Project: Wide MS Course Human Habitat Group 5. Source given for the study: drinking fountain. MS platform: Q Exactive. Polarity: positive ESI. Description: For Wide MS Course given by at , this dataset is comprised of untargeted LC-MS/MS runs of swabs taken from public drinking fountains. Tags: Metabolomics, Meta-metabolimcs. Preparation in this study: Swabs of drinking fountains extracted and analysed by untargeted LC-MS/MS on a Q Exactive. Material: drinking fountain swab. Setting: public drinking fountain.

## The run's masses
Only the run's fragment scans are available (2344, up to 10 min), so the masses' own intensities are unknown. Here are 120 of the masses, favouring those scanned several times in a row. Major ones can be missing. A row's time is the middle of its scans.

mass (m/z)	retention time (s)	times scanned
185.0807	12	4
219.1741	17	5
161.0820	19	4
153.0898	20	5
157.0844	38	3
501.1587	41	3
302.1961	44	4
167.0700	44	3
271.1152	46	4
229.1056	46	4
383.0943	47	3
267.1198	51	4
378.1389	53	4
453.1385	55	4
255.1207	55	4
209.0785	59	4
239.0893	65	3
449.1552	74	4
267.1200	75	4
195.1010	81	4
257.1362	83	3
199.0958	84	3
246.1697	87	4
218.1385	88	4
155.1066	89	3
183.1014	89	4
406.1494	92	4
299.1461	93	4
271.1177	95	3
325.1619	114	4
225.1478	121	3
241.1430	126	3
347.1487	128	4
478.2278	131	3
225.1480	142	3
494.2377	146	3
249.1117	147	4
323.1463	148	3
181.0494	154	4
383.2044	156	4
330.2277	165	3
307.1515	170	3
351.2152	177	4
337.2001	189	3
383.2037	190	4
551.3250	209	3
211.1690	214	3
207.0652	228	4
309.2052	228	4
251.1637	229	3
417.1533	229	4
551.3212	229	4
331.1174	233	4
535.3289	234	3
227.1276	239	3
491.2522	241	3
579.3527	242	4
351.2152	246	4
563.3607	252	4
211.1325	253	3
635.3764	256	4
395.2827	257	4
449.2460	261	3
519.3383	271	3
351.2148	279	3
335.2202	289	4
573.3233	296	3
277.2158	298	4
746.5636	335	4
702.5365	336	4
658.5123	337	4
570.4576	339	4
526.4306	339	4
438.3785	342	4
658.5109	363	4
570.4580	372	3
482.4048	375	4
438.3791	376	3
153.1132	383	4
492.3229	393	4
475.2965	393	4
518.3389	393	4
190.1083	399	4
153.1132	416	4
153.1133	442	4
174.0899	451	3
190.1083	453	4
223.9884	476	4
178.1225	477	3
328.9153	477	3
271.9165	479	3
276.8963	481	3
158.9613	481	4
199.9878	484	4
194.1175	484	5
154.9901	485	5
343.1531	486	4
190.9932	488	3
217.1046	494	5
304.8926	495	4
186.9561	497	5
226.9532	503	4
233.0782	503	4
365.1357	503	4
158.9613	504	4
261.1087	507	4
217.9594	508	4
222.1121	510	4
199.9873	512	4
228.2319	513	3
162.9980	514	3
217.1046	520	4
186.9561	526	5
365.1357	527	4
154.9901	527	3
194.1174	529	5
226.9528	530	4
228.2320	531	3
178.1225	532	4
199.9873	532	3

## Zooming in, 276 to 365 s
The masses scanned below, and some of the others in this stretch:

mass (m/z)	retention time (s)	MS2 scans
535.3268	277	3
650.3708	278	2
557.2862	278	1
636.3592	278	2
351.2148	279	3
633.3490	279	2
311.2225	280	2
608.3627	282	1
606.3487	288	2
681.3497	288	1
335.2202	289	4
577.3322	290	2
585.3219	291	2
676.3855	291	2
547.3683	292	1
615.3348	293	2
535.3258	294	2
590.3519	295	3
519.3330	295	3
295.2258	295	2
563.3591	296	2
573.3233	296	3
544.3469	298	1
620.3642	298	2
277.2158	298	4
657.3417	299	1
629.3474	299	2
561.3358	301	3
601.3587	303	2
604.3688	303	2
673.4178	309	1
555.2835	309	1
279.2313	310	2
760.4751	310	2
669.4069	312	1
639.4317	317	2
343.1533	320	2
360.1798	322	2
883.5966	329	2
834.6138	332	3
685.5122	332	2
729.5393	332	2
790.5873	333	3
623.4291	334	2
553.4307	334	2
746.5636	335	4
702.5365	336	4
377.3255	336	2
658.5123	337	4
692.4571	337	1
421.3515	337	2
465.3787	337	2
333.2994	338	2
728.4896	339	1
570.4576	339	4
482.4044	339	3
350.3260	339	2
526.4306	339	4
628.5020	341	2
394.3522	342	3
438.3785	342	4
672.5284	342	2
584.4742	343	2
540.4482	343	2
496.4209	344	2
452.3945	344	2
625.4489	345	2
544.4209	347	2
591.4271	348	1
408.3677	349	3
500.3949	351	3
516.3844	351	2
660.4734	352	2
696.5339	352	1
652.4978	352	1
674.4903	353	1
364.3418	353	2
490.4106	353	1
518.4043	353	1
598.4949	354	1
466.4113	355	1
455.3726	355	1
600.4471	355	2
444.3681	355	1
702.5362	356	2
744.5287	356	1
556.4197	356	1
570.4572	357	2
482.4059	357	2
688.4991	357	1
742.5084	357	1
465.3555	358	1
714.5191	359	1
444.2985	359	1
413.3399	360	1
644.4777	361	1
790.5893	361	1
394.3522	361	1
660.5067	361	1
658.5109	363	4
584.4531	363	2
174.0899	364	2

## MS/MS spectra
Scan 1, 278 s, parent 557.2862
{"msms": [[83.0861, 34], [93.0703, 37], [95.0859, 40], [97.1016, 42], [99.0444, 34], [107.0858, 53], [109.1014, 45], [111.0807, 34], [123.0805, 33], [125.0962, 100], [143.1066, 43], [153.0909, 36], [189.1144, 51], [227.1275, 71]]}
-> Fragments with one fitting formula: 143.1066 C8H15O2+, 111.0807 C7H11O+, 109.1014 C8H13+, 107.0858 C8H11+, 99.0444 C5H7O2+, 97.1016 C7H13+, 95.0859 C7H11+, 93.0703 C7H9+, 83.0861 C6H11+. Ranked ion formulas (unconfirmed): C30H41N2O8+ 0.09. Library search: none.

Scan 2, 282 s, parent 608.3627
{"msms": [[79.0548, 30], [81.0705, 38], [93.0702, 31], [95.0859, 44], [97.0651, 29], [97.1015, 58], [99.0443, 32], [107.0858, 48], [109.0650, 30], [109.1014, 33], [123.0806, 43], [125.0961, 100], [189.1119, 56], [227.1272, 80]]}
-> Tentative composition C29H54NO12+.
Peak assignments: m/z 227.1272 C12H19O4+; m/z 189.1119 C9H17O4+; m/z 109.1014 C8H13+; m/z 109.0650 C7H9O+; m/z 107.0858 C8H11+; m/z 99.0443 C5H7O2+; m/z 97.1015 C7H13+; m/z 97.0651 C6H9O+; m/z 95.0859 C7H11+; m/z 93.0702 C7H9+; m/z 81.0705 C6H9+; m/z 79.0548 C6H7+

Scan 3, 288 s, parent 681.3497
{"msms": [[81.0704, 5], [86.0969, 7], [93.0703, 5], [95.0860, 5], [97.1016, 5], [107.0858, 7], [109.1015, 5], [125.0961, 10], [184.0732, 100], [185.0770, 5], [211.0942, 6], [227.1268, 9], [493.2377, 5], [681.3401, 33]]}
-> Fragments with one fitting formula: 109.1015 C8H13+, 107.0858 C8H11+, 97.1016 C7H13+, 95.0860 C7H11+, 86.0969 C5H12N+, 81.0704 C6H9+. No formula scored well. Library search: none.

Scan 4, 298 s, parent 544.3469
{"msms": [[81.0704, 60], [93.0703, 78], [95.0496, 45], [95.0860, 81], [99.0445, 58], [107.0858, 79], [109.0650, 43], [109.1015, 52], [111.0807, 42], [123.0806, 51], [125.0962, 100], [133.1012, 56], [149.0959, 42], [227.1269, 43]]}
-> Tentative composition C28H50NO9+. This ion alone may not settle the call.
Peak assignments: m/z 227.1269 C12H19O4+; m/z 111.0807 C7H11O+; m/z 109.1015 C8H13+; m/z 109.0650 C7H9O+; m/z 107.0858 C8H11+; m/z 99.0445 C5H7O2+; m/z 95.0860 C7H11+; m/z 95.0496 C6H7O+; m/z 93.0703 C7H9+; m/z 81.0704 C6H9+

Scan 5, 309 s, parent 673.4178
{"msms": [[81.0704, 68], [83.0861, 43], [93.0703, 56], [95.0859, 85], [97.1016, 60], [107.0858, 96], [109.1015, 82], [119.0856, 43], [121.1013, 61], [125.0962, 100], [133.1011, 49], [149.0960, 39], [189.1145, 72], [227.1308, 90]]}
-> Fragments with one fitting formula: 119.0856 C9H11+, 109.1015 C8H13+, 107.0858 C8H11+, 97.1016 C7H13+, 95.0859 C7H11+, 93.0703 C7H9+, 83.0861 C6H11+, 81.0704 C6H9+. No formula scored well. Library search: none.

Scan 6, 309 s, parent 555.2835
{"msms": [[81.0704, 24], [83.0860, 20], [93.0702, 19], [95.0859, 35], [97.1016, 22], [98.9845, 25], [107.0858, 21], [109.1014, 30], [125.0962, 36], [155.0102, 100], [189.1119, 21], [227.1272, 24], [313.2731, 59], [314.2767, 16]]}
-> Fragments with one fitting formula: 109.1014 C8H13+, 107.0858 C8H11+, 97.1016 C7H13+, 95.0859 C7H11+, 93.0702 C7H9+, 83.0860 C6H11+, 81.0704 C6H9+. No formula scored well. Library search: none.

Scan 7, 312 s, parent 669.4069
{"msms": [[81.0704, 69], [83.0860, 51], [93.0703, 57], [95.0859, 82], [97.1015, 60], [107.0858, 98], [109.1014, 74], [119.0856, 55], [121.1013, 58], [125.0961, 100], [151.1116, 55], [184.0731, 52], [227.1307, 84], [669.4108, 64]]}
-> Fragments with one fitting formula: 151.1116 C10H15O+, 119.0856 C9H11+, 109.1014 C8H13+, 107.0858 C8H11+, 97.1015 C7H13+, 95.0859 C7H11+, 93.0703 C7H9+, 83.0860 C6H11+, 81.0704 C6H9+. No formula scored well. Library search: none.

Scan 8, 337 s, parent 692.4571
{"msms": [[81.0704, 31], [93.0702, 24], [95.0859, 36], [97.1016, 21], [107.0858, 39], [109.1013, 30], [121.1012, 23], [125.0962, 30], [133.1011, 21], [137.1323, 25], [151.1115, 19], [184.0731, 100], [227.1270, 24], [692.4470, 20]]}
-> Fragments with one fitting formula: 151.1115 C10H15O+, 137.1323 C10H17+, 109.1013 C8H13+, 107.0858 C8H11+, 97.1016 C7H13+, 95.0859 C7H11+, 93.0702 C7H9+, 81.0704 C6H9+. No formula scored well. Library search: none.

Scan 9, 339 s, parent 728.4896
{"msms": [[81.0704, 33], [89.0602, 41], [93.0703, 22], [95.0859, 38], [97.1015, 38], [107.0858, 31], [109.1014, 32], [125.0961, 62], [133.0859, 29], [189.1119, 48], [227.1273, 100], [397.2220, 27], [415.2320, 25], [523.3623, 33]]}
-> Tentative composition C39H70NO11+.
Peak assignments: m/z 523.3623 C30H51O7+; m/z 415.2320 C21H35O8+; m/z 397.2220 C21H33O7+; m/z 227.1273 C12H19O4+; m/z 189.1119 C9H17O4+; m/z 109.1014 C8H13+; m/z 107.0858 C8H11+; m/z 97.1015 C7H13+; m/z 95.0859 C7H11+; m/z 93.0703 C7H9+; m/z 81.0704 C6H9+

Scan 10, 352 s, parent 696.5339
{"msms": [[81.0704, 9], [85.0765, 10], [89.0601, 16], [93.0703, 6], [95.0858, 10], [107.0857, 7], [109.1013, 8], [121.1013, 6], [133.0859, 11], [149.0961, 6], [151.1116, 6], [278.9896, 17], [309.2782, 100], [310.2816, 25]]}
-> Fragments with one fitting formula: 151.1116 C10H15O+, 109.1013 C8H13+, 107.0857 C8H11+, 95.0858 C7H11+, 93.0703 C7H9+, 89.0601 C4H9O2+, 85.0765 C4H9N2+, 81.0704 C6H9+. Possible markers: 89.0601 (polyethylene glycol unit). No formula scored well. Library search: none.

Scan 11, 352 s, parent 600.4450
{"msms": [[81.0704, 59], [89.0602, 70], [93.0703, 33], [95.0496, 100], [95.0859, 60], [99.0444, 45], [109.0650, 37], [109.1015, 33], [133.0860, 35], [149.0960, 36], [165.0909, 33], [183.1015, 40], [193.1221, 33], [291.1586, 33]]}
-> Tentative composition C33H62NO8+. This scan alone may not settle the call.
Peak assignments: m/z 291.1586 C17H23O4+; m/z 193.1221 C12H17O2+; m/z 183.1015 C10H15O3+; m/z 165.0909 C10H13O2+; m/z 109.1015 C8H13+; m/z 109.0650 C7H9O+; m/z 99.0444 C5H7O2+; m/z 95.0859 C7H11+; m/z 95.0496 C6H7O+; m/z 93.0703 C7H9+; m/z 81.0704 C6H9+

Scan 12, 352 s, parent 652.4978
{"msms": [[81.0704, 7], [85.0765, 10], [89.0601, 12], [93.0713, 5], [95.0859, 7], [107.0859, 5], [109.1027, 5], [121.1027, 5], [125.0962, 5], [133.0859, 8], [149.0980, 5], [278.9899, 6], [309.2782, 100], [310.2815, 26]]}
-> C34H70NO10+; most likely C34H66O10 as [M+NH4]+. No structure assigned. This scan alone may not settle the call.
Peak assignments: m/z 309.2782 C20H37O2+; m/z 107.0859 C8H11+; m/z 95.0859 C7H11+; m/z 81.0704 C6H9+
Chance of each structure for C34H66O10 [M+NH4]+: CCCCCCCCC=CCCCCCCCC(=O)OCCOCCOCCOCCOCCOCCOCCOCCO, p=0.47; not listed, p=0.53

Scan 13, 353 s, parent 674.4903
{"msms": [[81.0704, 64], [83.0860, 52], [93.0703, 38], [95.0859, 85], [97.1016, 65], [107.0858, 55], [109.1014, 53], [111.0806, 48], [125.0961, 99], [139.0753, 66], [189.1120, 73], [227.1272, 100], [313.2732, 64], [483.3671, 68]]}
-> Fragments with one fitting formula: 111.0806 C7H11O+, 109.1014 C8H13+, 107.0858 C8H11+, 97.1016 C7H13+, 95.0859 C7H11+, 93.0703 C7H9+, 83.0860 C6H11+, 81.0704 C6H9+. No formula scored well. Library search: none.

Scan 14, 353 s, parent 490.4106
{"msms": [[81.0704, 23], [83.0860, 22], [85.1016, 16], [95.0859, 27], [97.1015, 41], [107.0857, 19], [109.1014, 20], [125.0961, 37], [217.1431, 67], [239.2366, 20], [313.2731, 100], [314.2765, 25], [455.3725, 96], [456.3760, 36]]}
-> Tentative composition C27H56NO6+.
Peak assignments: m/z 455.3725 C27H51O5+ (H2O + NH3 lost); m/z 313.2731 C19H37O3+ (C8H19NO3 lost); m/z 239.2366 C16H31O+; m/z 217.1431 C11H21O4+; m/z 109.1014 C8H13+; m/z 107.0857 C8H11+; m/z 97.1015 C7H13+; m/z 95.0859 C7H11+; m/z 85.1016 C6H13+; m/z 83.0860 C6H11+; m/z 81.0704 C6H9+

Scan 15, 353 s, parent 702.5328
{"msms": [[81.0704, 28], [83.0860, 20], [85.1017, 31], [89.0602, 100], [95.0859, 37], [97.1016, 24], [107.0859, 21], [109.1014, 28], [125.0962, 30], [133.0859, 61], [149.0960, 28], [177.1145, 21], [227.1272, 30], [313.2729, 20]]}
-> Tentative composition C35H76NO12+. This scan alone may not settle the call.
Peak assignments: m/z 313.2729 C19H37O3+; m/z 227.1272 C12H19O4+; m/z 177.1145 C11H15NO+•; m/z 109.1014 C8H13+; m/z 107.0859 C8H11+; m/z 97.1016 C7H13+; m/z 95.0859 C7H11+; m/z 89.0602 C4H9O2+; m/z 85.1017 C6H13+; m/z 83.0860 C6H11+; m/z 81.0704 C6H9+

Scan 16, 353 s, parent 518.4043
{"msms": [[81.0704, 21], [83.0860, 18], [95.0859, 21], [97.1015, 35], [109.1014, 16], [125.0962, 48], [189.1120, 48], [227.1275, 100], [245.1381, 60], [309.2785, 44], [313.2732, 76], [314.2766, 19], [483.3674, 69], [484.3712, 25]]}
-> Tentative composition C28H56NO7+.
Peak assignments: m/z 483.3674 C28H51O6+ (H2O + NH3 lost); m/z 313.2732 C19H37O3+; m/z 309.2785 C20H37O2+; m/z 245.1381 C12H21O5+; m/z 227.1275 C12H19O4+; m/z 189.1120 C9H17O4+; m/z 109.1014 C8H13+; m/z 97.1015 C7H13+; m/z 95.0859 C7H11+; m/z 83.0860 C6H11+; m/z 81.0704 C6H9+

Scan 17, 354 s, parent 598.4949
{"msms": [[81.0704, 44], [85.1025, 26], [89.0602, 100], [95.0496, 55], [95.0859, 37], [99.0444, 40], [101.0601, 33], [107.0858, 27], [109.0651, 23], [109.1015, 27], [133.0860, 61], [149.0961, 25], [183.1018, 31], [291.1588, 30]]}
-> Fragments with one fitting formula: 109.1015 C8H13+, 109.0651 C7H9O+, 107.0858 C8H11+, 101.0601 C5H9O2+, 99.0444 C5H7O2+, 95.0859 C7H11+, 95.0496 C6H7O+, 89.0602 C4H9O2+, 81.0704 C6H9+. Possible markers: 89.0602 (polyethylene glycol unit). No formula scored well. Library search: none.

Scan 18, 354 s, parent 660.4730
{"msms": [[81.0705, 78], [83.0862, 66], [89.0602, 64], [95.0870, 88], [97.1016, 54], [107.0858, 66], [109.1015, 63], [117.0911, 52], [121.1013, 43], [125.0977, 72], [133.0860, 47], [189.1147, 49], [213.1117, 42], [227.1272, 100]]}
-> Fragments with one fitting formula: 117.0911 C6H13O2+, 109.1015 C8H13+, 107.0858 C8H11+, 97.1016 C7H13+, 89.0602 C4H9O2+, 83.0862 C6H11+, 81.0705 C6H9+. Possible markers: 89.0602 (polyethylene glycol unit). No formula scored well. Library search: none.

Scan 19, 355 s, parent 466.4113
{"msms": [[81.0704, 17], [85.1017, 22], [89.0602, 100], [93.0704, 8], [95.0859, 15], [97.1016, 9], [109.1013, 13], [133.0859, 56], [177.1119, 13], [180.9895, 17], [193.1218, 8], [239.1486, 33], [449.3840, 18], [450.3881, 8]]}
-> C25H56NO6+; most likely C25H52O6 as [M+NH4]+. No structure assigned. This scan alone may not settle the call.
Peak assignments: m/z 449.3840 C25H53O6+ (NH3 lost); m/z 239.1486 C10H23O6+; m/z 193.1218 C12H17O2+; m/z 109.1013 C8H13+; m/z 97.1016 C7H13+; m/z 95.0859 C7H11+; m/z 93.0704 C7H9+; m/z 85.1017 C6H13+; m/z 81.0704 C6H9+
Chance of each structure for C25H52O6 [M+NH4]+: CCCCCCCCCCCCOCCOCCOCC(C)OCC(C)OCC(C)O (in silico), p=0.08; CCCCCCCCCCCCOCC(C)OCC(C)OCC(C)OCCOCCO, p=0.04; not listed, p=0.88

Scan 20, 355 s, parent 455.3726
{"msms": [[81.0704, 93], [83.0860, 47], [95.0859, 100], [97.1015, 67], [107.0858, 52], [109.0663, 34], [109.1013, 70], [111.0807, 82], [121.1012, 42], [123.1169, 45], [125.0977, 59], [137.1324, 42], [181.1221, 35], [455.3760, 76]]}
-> Ranked ion formulas (unconfirmed): C27H51O5+ 0.80. If right, neutral C27H50O5, [M+H]+. Under C27H51O5+: peaks explained: 181.1221 C11H17O2+, 137.1324 C10H17+, 123.1169 C9H15+, 111.0807 C7H11O+, 109.1013 C8H13+, 107.0858 C8H11+, 97.1015 C7H13+, 95.0859 C7H11+, 83.0860 C6H11+, 81.0704 C6H9+. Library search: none.

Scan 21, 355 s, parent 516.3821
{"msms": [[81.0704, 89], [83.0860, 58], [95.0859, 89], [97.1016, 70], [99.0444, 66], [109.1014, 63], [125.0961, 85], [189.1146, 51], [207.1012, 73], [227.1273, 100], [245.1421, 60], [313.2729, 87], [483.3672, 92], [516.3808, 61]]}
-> Fragments with one fitting formula: 109.1014 C8H13+, 99.0444 C5H7O2+, 97.1016 C7H13+, 95.0859 C7H11+, 83.0860 C6H11+, 81.0704 C6H9+. No formula scored well. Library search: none.

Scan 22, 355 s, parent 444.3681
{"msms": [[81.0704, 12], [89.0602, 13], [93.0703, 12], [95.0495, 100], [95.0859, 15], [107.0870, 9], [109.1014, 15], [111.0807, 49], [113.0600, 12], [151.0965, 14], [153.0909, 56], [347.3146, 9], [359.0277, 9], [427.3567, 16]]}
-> Tentative composition C25H50NO5+.
Peak assignments: m/z 347.3146 C20H43O4+ (C5H7NO lost); m/z 151.0965 C6H15O4+; m/z 113.0600 C6H9O2+; m/z 111.0807 C7H11O+; m/z 109.1014 C8H13+; m/z 95.0859 C7H11+; m/z 95.0495 C6H7O+; m/z 93.0703 C7H9+; m/z 81.0704 C6H9+

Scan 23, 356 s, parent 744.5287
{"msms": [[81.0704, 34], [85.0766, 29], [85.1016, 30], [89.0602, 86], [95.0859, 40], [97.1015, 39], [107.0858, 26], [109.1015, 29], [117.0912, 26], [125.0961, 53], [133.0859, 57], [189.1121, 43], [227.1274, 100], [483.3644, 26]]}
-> Fragments with one fitting formula: 117.0912 C6H13O2+, 109.1015 C8H13+, 107.0858 C8H11+, 97.1015 C7H13+, 95.0859 C7H11+, 89.0602 C4H9O2+, 85.1016 C6H13+, 85.0766 C4H9N2+, 81.0704 C6H9+. Possible markers: 89.0602 (polyethylene glycol unit). No formula scored well. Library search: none.

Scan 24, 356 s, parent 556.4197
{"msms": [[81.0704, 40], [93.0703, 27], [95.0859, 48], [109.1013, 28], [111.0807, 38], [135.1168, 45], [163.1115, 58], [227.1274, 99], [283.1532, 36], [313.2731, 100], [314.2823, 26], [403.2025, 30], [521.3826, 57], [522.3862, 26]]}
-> Mass differences fit H2O + NH3 to 521.3826. Ranked ion formulas (unconfirmed): C31H58NO7+ 0.79. Under C31H58NO7+: assigned ions: 521.3826 C31H53O6+, 313.2731 C19H37O3+, 283.1532 C15H23O5+, 227.1274 C12H19O4+, 163.1115 C11H15O+, 135.1168 C10H15+, 111.0807 C7H11O+, 109.1013 C8H13+, 95.0859 C7H11+, 93.0703 C7H9+, 81.0704 C6H9+. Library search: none.

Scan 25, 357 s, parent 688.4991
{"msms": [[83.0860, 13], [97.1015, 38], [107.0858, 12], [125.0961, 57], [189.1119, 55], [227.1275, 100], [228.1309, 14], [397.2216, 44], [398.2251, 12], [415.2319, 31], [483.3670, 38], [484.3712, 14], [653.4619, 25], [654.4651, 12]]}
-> Tentative composition C37H70NO10+.
Peak assignments: m/z 653.4619 C37H65O9+ (H2O + NH3 lost); m/z 483.3670 C28H51O6+; m/z 415.2319 C21H35O8+; m/z 227.1275 C12H19O4+; m/z 189.1119 C9H17O4+; m/z 107.0858 C8H11+; m/z 97.1015 C7H13+; m/z 83.0860 C6H11+

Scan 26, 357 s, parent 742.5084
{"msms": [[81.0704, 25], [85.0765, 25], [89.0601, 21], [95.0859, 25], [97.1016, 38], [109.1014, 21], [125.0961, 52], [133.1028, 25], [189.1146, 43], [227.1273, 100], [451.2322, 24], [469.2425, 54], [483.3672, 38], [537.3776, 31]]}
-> Fragments with one fitting formula: 109.1014 C8H13+, 97.1016 C7H13+, 95.0859 C7H11+, 89.0601 C4H9O2+, 85.0765 C4H9N2+, 81.0704 C6H9+. Possible markers: 89.0601 (polyethylene glycol unit). No formula scored well. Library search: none.

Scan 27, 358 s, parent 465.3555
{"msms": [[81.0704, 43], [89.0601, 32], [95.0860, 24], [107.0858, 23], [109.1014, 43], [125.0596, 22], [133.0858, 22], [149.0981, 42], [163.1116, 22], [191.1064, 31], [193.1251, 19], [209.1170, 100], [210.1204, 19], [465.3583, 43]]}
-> Fragments with one fitting formula: 163.1116 C11H15O+, 125.0596 C7H9O2+, 109.1014 C8H13+, 107.0858 C8H11+, 95.0860 C7H11+, 89.0601 C4H9O2+, 81.0704 C6H9+. Possible markers: 89.0601 (polyethylene glycol unit). No formula scored well. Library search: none.

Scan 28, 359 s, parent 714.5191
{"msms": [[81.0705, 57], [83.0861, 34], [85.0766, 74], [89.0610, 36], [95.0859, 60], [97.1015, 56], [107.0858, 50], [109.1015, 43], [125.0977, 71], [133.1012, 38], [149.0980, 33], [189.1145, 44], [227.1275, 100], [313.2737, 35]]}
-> Fragments with one fitting formula: 109.1015 C8H13+, 107.0858 C8H11+, 97.1015 C7H13+, 95.0859 C7H11+, 85.0766 C4H9N2+, 83.0861 C6H11+, 81.0705 C6H9+. No formula scored well. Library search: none.

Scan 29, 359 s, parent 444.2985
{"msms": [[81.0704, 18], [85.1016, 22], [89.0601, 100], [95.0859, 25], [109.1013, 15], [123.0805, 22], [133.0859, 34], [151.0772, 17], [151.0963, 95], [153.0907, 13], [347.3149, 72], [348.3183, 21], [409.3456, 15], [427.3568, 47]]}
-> Tentatively 2-[2-(2-tetradecoxyethoxy)ethoxy]ethyl hydrogen sulfate, CCCCCCCCCCCCCCOCCOCCOCCOS(=O)(=O)O or a related isomer (C20H42O7S, [M+NH4]+).
Peak assignments: m/z 347.3149 C20H43O4+ (H3NO3S lost); m/z 151.0963 C6H15O4+; m/z 109.1013 C8H13+; m/z 95.0859 C7H11+; m/z 89.0601 C4H9O2+; m/z 85.1016 C6H13+; m/z 81.0704 C6H9+

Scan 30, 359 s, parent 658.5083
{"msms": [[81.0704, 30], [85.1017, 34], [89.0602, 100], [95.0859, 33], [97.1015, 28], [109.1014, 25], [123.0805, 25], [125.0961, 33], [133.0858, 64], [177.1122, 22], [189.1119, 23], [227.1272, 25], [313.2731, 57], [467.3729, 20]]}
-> Tentative composition C33H72NO11+.
Peak assignments: m/z 313.2731 C19H37O3+; m/z 227.1272 C12H19O4+; m/z 189.1119 C9H17O4+; m/z 177.1122 C8H17O4+; m/z 109.1014 C8H13+; m/z 97.1015 C7H13+; m/z 95.0859 C7H11+; m/z 89.0602 C4H9O2+; m/z 85.1017 C6H13+; m/z 81.0704 C6H9+
Chance of each structure for C33H68O11 [M+NH4]+: C13-Alcohol-10-ethoxylate, CCCCCCCCCCCCCOCCOCCOCCOCCOCCOCCOCCOCCOCCOCCO, p=0.14; not listed, p=0.86

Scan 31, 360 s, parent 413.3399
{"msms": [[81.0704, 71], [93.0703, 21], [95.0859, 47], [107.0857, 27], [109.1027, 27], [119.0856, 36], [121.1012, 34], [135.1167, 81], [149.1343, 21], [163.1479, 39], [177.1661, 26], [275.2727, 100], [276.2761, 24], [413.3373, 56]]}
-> Ranked ion formulas (unconfirmed): C28H45O2+ 0.67. Under C28H45O2+: assigned product ions: 275.2727 C20H35+, 163.1479 C12H19+, 135.1167 C10H15+, 119.0856 C9H11+, 107.0857 C8H11+, 95.0859 C7H11+, 93.0703 C7H9+, 81.0704 C6H9+. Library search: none.

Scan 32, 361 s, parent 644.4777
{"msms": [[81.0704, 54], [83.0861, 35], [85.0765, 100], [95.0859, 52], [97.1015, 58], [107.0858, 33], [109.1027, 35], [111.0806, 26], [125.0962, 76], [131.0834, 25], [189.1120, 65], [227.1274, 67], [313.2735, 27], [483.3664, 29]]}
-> Fragments with one fitting formula: 111.0806 C7H11O+, 107.0858 C8H11+, 97.1015 C7H13+, 95.0859 C7H11+, 85.0765 C4H9N2+, 83.0861 C6H11+, 81.0704 C6H9+. No formula scored well. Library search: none.

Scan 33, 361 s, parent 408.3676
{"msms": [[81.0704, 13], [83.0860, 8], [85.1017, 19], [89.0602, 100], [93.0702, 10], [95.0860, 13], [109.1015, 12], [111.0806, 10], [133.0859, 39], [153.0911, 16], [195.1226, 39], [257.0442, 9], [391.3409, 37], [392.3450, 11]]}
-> Tentatively 2-[2-[2-(2-tetradecoxyethoxy)ethoxy]ethoxy]ethanol, CCCCCCCCCCCCCCOCCOCCOCCOCCO or a related isomer (C22H46O5, [M+NH4]+). Likely class: Organooxygen compounds.
Peak assignments: m/z 391.3409 C22H47O5+ (NH3 lost); m/z 195.1226 C8H19O5+; m/z 111.0806 C7H11O+; m/z 109.1015 C8H13+; m/z 95.0860 C7H11+; m/z 93.0702 C7H9+; m/z 85.1017 C6H13+; m/z 83.0860 C6H11+; m/z 81.0704 C6H9+

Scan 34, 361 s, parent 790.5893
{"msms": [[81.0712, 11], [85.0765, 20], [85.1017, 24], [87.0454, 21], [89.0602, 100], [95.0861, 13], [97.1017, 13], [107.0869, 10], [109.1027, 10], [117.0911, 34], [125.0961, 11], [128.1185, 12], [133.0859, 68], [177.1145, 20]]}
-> C39H84NO14+; most likely C39H80O14 as [M+NH4]+. No structure assigned. This scan alone may not settle the call.
Peak assignments: m/z 177.1145 C11H15NO+•; m/z 117.0911 C6H13O2+; m/z 97.1017 C7H13+; m/z 95.0861 C7H11+; m/z 89.0602 C4H9O2+; m/z 85.1017 C6H13+
Chance of each structure for C39H80O14 [M+NH4]+: CCCCCCCCCCCCCOCCOCCOCCOCCOCCOCCOCCOCCOCCOCCOCCOCCOCCO, p=0.32; CC(C)CCCCCCCCCCOCCOCCOCCOCCOCCOCCOCCOCCOCCOCCOCCOCCOCCO, p=0.04; not listed, p=0.64

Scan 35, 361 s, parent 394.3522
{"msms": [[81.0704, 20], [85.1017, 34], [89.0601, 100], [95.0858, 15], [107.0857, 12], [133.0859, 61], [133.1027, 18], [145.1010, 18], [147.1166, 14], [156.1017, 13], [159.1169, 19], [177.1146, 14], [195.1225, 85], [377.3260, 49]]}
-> Tentative composition C21H48NO5+.
Peak assignments: m/z 377.3260 C21H45O5+ (NH3 lost); m/z 195.1225 C8H19O5+ (C13H29N lost); m/z 159.1169 C12H15+; m/z 156.1017 C8H14NO2+; m/z 147.1166 C11H15+; m/z 145.1010 C11H13+; m/z 107.0857 C8H11+; m/z 95.0858 C7H11+; m/z 85.1017 C6H13+; m/z 81.0704 C6H9+
Chance of each structure for C21H44O5 [M+NH4]+: 2-[2-[2-(2-tridecoxyethoxy)ethoxy]ethoxy]ethanol, CCCCCCCCCCCCCOCCOCCOCCOCCO, p=0.22; not listed, p=0.78

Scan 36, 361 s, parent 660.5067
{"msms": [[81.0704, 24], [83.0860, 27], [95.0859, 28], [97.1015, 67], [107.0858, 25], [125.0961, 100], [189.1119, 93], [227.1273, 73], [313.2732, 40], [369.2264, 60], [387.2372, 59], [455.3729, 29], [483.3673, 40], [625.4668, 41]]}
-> Fragments with one fitting formula: 107.0858 C8H11+, 97.1015 C7H13+, 95.0859 C7H11+, 83.0860 C6H11+, 81.0704 C6H9+. No formula scored well. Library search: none.

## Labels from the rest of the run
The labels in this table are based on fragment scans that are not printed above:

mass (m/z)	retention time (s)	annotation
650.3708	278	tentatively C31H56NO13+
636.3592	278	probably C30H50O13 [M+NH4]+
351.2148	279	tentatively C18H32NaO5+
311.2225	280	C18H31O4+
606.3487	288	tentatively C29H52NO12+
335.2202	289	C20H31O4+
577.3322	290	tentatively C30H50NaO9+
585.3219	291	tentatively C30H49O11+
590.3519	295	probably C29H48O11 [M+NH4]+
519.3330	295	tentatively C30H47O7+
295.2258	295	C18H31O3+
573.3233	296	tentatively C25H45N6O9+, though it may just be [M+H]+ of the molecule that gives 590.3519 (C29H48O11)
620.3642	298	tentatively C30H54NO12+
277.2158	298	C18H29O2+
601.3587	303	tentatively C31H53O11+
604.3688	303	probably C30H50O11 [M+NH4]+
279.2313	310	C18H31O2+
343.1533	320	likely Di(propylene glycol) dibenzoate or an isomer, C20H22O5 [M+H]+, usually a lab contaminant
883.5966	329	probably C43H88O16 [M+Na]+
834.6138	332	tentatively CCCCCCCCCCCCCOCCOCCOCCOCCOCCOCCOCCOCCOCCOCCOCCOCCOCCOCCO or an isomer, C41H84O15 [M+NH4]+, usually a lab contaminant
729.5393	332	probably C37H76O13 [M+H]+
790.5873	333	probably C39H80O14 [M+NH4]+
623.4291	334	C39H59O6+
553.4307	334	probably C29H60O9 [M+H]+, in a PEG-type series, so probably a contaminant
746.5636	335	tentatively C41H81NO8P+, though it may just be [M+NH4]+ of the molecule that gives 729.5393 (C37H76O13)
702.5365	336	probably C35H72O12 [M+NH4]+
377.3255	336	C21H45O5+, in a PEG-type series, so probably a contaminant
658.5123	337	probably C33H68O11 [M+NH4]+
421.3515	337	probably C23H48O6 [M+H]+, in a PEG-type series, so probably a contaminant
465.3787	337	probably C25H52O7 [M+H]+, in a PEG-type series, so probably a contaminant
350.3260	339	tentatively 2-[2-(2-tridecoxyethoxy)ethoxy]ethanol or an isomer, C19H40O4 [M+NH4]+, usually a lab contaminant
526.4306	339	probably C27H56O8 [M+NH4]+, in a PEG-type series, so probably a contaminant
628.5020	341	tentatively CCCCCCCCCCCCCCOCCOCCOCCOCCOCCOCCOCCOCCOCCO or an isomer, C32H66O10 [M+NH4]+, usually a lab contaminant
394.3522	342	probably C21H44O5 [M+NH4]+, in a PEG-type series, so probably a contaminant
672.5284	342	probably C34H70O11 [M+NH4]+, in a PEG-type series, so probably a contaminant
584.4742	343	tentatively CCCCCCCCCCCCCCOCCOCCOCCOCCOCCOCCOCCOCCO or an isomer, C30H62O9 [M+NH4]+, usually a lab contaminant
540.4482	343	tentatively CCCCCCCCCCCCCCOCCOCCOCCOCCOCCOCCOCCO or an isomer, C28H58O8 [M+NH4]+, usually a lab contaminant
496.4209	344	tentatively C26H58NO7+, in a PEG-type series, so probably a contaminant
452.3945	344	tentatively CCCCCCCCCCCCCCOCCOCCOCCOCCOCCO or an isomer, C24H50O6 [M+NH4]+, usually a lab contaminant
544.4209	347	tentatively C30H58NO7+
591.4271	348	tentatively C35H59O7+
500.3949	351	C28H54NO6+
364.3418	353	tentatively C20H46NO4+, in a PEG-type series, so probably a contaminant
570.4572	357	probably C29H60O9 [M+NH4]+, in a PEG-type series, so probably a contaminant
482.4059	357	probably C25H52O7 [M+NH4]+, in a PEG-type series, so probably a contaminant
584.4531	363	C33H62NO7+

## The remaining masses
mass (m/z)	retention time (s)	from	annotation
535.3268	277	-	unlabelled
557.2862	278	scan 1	unlabelled
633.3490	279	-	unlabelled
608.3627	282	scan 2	tentatively C29H54NO12+
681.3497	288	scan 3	unlabelled
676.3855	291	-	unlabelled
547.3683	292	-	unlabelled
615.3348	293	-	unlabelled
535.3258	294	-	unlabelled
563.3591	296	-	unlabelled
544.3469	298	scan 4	tentatively C28H50NO9+
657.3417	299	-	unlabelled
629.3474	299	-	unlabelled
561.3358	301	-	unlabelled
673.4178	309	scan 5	unlabelled
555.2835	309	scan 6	unlabelled
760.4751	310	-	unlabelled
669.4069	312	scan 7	unlabelled
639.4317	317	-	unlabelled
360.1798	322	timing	probably [M+NH4]+ of the molecule that gives 343.1533 (likely Di(propylene glycol) dibenzoate or an isomer), usually a lab contaminant
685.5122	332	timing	probably [M+H]+ of the molecule that gives 702.5365 (C35H72O12)
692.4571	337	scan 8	unlabelled
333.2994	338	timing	probably [M+H]+ of the molecule that gives 350.3260 (tentatively 2-[2-(2-tridecoxyethoxy)ethoxy]ethanol or an isomer), usually a lab contaminant
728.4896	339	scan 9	tentatively C39H70NO11+
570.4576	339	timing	probably [M+NH4]+ of the molecule that gives 553.4307 (C29H60O9), in a PEG-type series, so probably a contaminant
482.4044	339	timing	probably [M+NH4]+ of the molecule that gives 465.3787 (C25H52O7), in a PEG-type series, so probably a contaminant
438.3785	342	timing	probably [M+NH4]+ of the molecule that gives 421.3515 (C23H48O6), in a PEG-type series, so probably a contaminant
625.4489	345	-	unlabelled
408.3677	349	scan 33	tentatively 2-[2-[2-(2-tetradecoxyethoxy)ethoxy]ethoxy]ethanol or an isomer, C22H46O5 [M+NH4]+, usually a lab contaminant
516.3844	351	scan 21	unlabelled
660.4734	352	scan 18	unlabelled
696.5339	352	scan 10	unlabelled
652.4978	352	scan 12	probably C34H66O10 [M+NH4]+
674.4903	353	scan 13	unlabelled
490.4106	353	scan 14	tentatively C27H56NO6+
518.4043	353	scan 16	tentatively C28H56NO7+
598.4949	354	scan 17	unlabelled
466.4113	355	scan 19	probably C25H52O6 [M+NH4]+
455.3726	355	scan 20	unlabelled
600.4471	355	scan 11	tentatively C33H62NO8+
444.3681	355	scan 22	tentatively C25H50NO5+
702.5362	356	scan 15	tentatively C35H76NO12+
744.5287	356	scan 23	unlabelled
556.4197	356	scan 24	unlabelled
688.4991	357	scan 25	tentatively C37H70NO10+
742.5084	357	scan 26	unlabelled
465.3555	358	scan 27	unlabelled
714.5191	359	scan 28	unlabelled
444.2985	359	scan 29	tentatively 2-[2-(2-tetradecoxyethoxy)ethoxy]ethyl hydrogen sulfate or an isomer, C20H42O7S [M+NH4]+, usually a lab contaminant
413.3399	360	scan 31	unlabelled
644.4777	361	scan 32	unlabelled
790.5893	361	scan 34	probably C39H80O14 [M+NH4]+
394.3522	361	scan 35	tentatively C21H48NO5+, in a PEG-type series, so probably a contaminant
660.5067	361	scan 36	unlabelled
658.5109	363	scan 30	tentatively C33H72NO11+
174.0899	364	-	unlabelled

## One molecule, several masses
- At 320 s, 2 masses probably come from one molecule, likely Di(propylene glycol) dibenzoate or an isomer (C20H22O5), usually a lab contaminant: 343.1533 [M+H]+ and 360.1798 [M+NH4]+.
- At 334 s, 2 masses probably come from one molecule, C29H60O9, in a PEG-type series, so probably a contaminant: 553.4307 [M+H]+ and 570.4576 [M+NH4]+.
- At 336 s, 2 masses probably come from one molecule, C35H72O12: 702.5365 [M+NH4]+ and 685.5122 [M+H]+.
- At 337 s, 2 masses probably come from one molecule, C23H48O6, in a PEG-type series, so probably a contaminant: 421.3515 [M+H]+ and 438.3785 [M+NH4]+.
- At 337 s, 2 masses probably come from one molecule, C25H52O7, in a PEG-type series, so probably a contaminant: 465.3787 [M+H]+ and 482.4044 [M+NH4]+.
- At 339 s, 2 masses probably come from one molecule, tentatively 2-[2-(2-tridecoxyethoxy)ethoxy]ethanol or an isomer (C19H40O4), usually a lab contaminant: 350.3260 [M+NH4]+ and 333.2994 [M+H]+.